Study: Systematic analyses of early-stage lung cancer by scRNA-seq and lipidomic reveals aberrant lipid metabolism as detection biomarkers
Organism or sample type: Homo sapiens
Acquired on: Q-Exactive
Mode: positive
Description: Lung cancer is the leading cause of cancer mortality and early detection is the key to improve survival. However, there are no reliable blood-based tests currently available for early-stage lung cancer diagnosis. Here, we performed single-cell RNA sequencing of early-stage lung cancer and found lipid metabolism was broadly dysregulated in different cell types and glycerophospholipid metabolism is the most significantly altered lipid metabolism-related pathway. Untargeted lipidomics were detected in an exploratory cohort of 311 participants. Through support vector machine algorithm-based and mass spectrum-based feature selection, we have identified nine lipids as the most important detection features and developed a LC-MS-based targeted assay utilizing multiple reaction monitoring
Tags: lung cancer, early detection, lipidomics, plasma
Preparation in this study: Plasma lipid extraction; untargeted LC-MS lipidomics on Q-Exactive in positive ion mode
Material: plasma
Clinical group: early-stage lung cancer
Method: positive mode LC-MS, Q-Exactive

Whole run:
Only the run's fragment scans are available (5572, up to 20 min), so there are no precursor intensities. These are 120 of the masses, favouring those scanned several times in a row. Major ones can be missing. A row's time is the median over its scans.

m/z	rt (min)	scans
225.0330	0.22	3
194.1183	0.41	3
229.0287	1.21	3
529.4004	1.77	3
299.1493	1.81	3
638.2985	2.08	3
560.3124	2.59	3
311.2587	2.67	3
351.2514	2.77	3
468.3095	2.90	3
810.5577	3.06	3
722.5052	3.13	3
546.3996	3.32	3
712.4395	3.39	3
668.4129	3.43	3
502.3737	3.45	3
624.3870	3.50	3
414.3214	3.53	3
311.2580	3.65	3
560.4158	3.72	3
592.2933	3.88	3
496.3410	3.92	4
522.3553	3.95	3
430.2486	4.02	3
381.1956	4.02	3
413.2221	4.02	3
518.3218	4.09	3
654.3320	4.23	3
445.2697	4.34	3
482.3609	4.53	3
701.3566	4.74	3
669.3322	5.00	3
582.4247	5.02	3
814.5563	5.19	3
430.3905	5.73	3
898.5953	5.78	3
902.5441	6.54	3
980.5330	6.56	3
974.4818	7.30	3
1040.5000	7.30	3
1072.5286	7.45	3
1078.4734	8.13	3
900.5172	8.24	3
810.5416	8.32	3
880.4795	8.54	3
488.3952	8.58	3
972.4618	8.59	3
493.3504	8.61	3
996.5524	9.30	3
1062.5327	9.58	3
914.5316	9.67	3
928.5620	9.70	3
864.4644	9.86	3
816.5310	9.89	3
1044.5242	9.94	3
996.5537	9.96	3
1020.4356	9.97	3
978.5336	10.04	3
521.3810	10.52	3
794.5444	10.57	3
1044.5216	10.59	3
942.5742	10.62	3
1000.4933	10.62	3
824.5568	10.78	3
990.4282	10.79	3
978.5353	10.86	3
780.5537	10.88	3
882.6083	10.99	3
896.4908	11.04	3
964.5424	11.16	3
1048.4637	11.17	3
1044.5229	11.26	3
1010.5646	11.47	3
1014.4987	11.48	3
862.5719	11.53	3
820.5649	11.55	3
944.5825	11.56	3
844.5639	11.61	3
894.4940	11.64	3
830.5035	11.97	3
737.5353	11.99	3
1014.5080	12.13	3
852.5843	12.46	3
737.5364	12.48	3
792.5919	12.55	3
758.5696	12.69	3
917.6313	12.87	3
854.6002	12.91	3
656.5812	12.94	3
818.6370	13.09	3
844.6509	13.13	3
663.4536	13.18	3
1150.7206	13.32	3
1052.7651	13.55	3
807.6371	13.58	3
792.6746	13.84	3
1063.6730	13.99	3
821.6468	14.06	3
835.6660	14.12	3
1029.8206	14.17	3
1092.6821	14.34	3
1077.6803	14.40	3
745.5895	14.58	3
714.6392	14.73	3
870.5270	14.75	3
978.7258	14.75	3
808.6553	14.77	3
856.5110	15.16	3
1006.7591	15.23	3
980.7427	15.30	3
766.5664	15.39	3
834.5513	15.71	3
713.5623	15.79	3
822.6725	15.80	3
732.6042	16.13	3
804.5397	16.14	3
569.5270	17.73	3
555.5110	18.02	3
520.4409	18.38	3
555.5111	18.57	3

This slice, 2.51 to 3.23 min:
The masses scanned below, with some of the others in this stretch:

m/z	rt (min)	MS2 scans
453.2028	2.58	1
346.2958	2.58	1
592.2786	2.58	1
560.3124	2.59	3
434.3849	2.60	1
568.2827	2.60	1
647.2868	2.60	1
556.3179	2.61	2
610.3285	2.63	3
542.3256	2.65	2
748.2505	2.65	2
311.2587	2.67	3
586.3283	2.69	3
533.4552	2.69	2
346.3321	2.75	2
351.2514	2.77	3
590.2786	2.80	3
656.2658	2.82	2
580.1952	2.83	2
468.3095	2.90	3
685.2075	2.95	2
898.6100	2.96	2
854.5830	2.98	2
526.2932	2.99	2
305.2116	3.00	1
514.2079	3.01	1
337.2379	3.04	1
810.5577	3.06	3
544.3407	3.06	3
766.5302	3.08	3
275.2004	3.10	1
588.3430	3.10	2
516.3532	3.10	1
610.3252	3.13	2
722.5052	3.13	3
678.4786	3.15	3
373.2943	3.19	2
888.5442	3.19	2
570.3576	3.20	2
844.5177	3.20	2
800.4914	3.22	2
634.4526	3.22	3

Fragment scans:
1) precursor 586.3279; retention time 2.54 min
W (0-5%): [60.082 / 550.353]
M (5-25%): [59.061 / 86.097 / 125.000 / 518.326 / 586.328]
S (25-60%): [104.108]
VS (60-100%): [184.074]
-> Fragments with one fitting formula: 104.108 C5H14NO+, 86.097 C5H12N+, 59.061 C2H7N2+. Possible markers: 104.108 (choline). Formula candidates: C25H53N3O8PS+ 0.12.

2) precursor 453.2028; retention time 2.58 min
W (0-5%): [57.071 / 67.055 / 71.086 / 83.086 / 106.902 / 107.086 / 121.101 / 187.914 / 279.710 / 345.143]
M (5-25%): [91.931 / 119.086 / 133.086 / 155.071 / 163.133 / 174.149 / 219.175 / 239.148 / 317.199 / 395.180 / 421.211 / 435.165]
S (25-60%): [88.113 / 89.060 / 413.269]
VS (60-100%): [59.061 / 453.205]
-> Fragments with one fitting formula: 163.133 C8H19O3+, 121.101 C9H13+, 119.086 C9H11+, 89.060 C4H9O2+, 88.113 C5H14N+, 71.086 C5H11+, 59.061 C2H7N2+. Possible markers: 89.060 (polyethylene glycol unit).

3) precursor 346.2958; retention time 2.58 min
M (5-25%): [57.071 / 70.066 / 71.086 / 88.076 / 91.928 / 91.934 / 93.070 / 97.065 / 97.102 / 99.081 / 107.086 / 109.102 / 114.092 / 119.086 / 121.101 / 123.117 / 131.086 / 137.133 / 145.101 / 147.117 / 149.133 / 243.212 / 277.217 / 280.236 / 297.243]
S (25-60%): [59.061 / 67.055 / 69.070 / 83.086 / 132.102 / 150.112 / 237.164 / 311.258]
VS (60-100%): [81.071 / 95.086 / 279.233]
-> Composition C19H40NO4+; not identified further. Likely class: Fatty Acyls.
Peak formulas, by exact mass:
  m/z 311.258 C19H35O3+ (loss of H2O + NH3)
  m/z 297.243 C18H33O3+
  m/z 279.233 C18H31O2+
  m/z 243.212 C18H27+
  m/z 150.112 C6H16NO3+
  m/z 149.133 C11H17+
  m/z 147.117 C11H15+
  m/z 145.101 C11H13+
  m/z 137.133 C10H17+
  m/z 131.086 C10H11+
  m/z 123.117 C9H15+
  m/z 121.101 C9H13+
  m/z 119.086 C9H11+
  m/z 109.102 C8H13+
  m/z 107.086 C8H11+
  m/z 99.081 C6H11O+
  m/z 97.102 C7H13+
  m/z 97.065 C6H9O+
  m/z 95.086 C7H11+
  m/z 93.070 C7H9+
  m/z 83.086 C6H11+
  m/z 81.071 C6H9+
  m/z 71.086 C5H11+
  m/z 69.070 C5H9+
  m/z 67.055 C5H7+
  m/z 57.071 C4H9+

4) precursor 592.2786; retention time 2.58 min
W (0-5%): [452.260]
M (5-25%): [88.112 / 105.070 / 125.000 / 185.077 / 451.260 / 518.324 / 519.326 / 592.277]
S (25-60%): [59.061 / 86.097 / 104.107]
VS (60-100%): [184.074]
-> Precursor loses C2H8NO4P to 451.260. Fragments with one fitting formula: 105.070 C8H9+, 104.107 C5H14NO+, 88.112 C5H14N+, 86.097 C5H12N+, 59.061 C2H7N2+. Possible markers: 104.107 (choline).

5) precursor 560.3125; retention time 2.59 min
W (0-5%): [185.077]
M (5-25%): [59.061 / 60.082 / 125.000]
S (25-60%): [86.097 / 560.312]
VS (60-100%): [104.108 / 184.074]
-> Fragments with one fitting formula: 104.108 C5H14NO+, 86.097 C5H12N+, 60.082 C3H10N+, 59.061 C2H7N2+. Possible markers: 104.108 (choline).

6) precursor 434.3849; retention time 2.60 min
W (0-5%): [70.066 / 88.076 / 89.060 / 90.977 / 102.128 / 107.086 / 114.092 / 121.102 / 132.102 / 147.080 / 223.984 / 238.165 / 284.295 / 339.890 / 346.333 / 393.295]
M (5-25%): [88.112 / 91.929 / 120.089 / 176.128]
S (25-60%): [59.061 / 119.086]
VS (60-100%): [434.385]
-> Fragments with one fitting formula: 119.086 C9H11+, 107.086 C8H11+, 102.128 C6H16N+, 89.060 C4H9O2+, 88.112 C5H14N+, 88.076 C4H10NO+, 70.066 C4H8N+, 59.061 C2H7N2+.

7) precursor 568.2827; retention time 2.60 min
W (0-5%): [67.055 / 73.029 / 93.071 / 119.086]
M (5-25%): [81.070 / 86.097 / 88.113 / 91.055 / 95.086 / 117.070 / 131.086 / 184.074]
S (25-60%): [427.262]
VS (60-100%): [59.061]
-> Fragments with one fitting formula: 131.086 C10H11+, 117.070 C9H9+, 95.086 C7H11+, 91.055 C7H7+, 88.113 C5H14N+, 86.097 C5H12N+, 81.070 C6H9+, 59.061 C2H7N2+.

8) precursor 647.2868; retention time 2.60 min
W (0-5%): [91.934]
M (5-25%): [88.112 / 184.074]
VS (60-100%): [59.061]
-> Fragments with one fitting formula: 88.112 C5H14N+, 59.061 C2H7N2+.

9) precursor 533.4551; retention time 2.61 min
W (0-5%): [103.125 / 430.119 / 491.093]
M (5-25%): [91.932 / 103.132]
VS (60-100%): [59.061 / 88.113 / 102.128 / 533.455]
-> Composition C32H62NaO4+; not identified further. Another ion of the same compound would help confirm this. Much of the strong signal is not assigned to this ion.

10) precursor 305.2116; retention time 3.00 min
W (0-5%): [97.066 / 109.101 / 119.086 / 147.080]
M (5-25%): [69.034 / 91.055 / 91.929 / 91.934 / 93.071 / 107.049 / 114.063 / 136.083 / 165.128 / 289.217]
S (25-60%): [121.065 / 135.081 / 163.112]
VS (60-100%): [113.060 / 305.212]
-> Composition C19H29O3+; not identified further.
Peak formulas, by exact mass:
  m/z 305.212 C19H29O3+ (precursor)
  m/z 165.128 C11H17O+
  m/z 163.112 C11H15O+
  m/z 147.080 C10H11O+
  m/z 135.081 C9H11O+
  m/z 121.065 C8H9O+
  m/z 119.086 C9H11+
  m/z 113.060 C6H9O2+
  m/z 109.101 C8H13+
  m/z 107.049 C7H7O+
  m/z 97.066 C6H9O+
  m/z 93.071 C7H9+
  m/z 91.055 C7H7+
  m/z 69.034 C4H5O+

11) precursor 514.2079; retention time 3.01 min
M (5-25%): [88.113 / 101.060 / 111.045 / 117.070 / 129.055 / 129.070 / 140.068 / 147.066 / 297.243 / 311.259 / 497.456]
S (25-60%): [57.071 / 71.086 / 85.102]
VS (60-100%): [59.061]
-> Fragments with one fitting formula: 129.070 C10H9+, 117.070 C9H9+, 88.113 C5H14N+, 85.102 C6H13+, 71.086 C5H11+, 59.061 C2H7N2+, 57.071 C4H9+.

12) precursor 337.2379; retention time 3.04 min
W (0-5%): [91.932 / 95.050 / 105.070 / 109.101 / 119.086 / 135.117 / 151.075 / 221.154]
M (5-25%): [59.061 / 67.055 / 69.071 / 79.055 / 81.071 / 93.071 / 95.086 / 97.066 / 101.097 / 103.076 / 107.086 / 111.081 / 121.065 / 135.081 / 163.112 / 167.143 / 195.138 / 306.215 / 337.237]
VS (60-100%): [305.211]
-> Composition C20H33O4+; not identified further.
Peak formulas, by exact mass:
  m/z 337.237 C20H33O4+ (precursor)
  m/z 305.211 C19H29O3+ (loss of CH4O)
  m/z 221.154 C14H21O2+
  m/z 195.138 C12H19O2+
  m/z 167.143 C11H19O+
  m/z 163.112 C11H15O+
  m/z 151.075 C9H11O2+
  m/z 135.117 C10H15+
  m/z 135.081 C9H11O+
  m/z 121.065 C8H9O+
  m/z 119.086 C9H11+
  m/z 111.081 C7H11O+
  m/z 109.101 C8H13+
  m/z 107.086 C8H11+
  m/z 105.070 C8H9+
  m/z 103.076 C5H11O2+
  m/z 101.097 C6H13O+
  m/z 97.066 C6H9O+
  m/z 95.086 C7H11+
  m/z 95.050 C6H7O+
  m/z 93.071 C7H9+
  m/z 81.071 C6H9+
  m/z 79.055 C6H7+
  m/z 69.071 C5H9+
  m/z 67.055 C5H7+

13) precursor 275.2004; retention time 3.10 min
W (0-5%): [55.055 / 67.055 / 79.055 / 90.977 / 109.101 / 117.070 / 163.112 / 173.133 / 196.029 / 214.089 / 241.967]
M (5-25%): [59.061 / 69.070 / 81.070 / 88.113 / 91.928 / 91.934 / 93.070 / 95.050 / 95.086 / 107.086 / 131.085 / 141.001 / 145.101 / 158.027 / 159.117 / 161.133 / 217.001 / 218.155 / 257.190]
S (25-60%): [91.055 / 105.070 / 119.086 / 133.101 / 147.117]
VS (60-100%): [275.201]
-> Composition C18H27O2+; not identified further. Possibly formed in the source.
Peak formulas, by exact mass:
  m/z 275.201 C18H27O2+ (precursor)
  m/z 257.190 C18H25O+ (loss of H2O)
  m/z 173.133 C13H17+
  m/z 163.112 C11H15O+
  m/z 161.133 C12H17+
  m/z 159.117 C12H15+
  m/z 147.117 C11H15+
  m/z 145.101 C11H13+
  m/z 133.101 C10H13+
  m/z 131.085 C10H11+
  m/z 119.086 C9H11+
  m/z 117.070 C9H9+
  m/z 109.101 C8H13+
  m/z 107.086 C8H11+
  m/z 105.070 C8H9+
  m/z 95.086 C7H11+
  m/z 95.050 C6H7O+
  m/z 93.070 C7H9+
  m/z 91.055 C7H7+
  m/z 81.070 C6H9+
  m/z 79.055 C6H7+
  m/z 69.070 C5H9+
  m/z 67.055 C5H7+
  m/z 55.055 C4H7+

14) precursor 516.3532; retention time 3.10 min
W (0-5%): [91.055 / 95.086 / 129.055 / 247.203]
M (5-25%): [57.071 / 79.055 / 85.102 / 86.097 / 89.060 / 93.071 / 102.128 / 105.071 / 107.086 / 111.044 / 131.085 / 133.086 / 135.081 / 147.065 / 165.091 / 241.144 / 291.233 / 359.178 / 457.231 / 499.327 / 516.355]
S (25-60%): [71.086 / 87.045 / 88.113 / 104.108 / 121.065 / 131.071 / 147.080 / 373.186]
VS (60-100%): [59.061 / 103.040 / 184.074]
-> Precursor loses NH3 to 499.327. Fragments with one fitting formula: 107.086 C8H11+, 105.071 C8H9+, 104.108 C5H14NO+, 103.040 C4H7O3+, 102.128 C6H16N+, 93.071 C7H9+, 89.060 C4H9O2+, 88.113 C5H14N+, 87.045 C4H7O2+, 86.097 C5H12N+, 85.102 C6H13+, 79.055 C6H7+, 71.086 C5H11+, 59.061 C2H7N2+, 57.071 C4H9+. Possible markers: 104.108 (choline), 89.060 (polyethylene glycol unit).

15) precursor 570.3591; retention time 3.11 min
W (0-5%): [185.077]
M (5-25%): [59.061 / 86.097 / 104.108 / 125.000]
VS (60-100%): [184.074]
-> Composition C30H53NO7P+; not identified further. Likely class: Glycerophospholipids.
Peak formulas, by exact mass:
  m/z 125.000 C2H6O4P+
  m/z 104.108 C5H14NO+
  m/z 86.097 C5H12N+

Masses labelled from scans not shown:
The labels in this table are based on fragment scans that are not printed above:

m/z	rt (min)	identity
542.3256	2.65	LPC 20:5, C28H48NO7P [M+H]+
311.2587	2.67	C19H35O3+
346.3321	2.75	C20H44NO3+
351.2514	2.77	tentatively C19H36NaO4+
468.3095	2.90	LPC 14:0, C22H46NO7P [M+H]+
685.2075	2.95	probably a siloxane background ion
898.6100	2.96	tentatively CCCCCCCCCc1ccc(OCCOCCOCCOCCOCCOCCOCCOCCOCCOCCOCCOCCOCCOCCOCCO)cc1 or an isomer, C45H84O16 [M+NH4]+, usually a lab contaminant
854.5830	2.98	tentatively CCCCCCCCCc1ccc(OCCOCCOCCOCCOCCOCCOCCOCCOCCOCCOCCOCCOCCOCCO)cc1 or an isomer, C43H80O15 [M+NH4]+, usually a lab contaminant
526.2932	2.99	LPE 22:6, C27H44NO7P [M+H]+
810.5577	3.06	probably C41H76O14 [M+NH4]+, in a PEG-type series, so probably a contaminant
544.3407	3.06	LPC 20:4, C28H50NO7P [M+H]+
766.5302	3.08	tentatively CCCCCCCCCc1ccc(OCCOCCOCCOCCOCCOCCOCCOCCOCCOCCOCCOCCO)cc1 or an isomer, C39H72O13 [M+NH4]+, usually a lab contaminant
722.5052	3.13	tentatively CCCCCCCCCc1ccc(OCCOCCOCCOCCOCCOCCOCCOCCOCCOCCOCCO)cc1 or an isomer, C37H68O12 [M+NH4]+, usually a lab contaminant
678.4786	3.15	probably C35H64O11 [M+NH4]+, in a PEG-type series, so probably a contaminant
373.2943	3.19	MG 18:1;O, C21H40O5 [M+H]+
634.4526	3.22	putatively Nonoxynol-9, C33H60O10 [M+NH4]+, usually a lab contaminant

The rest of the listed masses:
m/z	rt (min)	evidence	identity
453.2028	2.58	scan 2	not assigned
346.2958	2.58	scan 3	C19H40NO4+
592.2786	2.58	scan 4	not assigned
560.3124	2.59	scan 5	not assigned
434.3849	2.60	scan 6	not assigned
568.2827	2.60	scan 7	not assigned
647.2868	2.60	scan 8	not assigned
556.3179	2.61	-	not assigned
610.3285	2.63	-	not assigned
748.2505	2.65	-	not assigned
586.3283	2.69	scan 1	not assigned
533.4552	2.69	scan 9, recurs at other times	probably C32H62NaO4+ (the spectrum may be mixed) (perhaps background, or a peak's tail)
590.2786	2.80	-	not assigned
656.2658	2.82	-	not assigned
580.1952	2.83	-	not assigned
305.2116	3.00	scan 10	C19H29O3+
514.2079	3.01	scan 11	not assigned
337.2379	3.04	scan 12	C20H33O4+
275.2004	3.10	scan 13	C18H27O2+
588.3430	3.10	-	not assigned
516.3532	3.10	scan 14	not assigned
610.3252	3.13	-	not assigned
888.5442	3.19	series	likely a PEG-type polymer or detergent, in a series 44.026 Da apart in neutral mass
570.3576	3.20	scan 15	C30H53NO7P+
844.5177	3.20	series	likely a PEG-type polymer or detergent, in a series 44.026 Da apart in neutral mass
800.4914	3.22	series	likely a PEG-type polymer or detergent, in a series 44.026 Da apart in neutral mass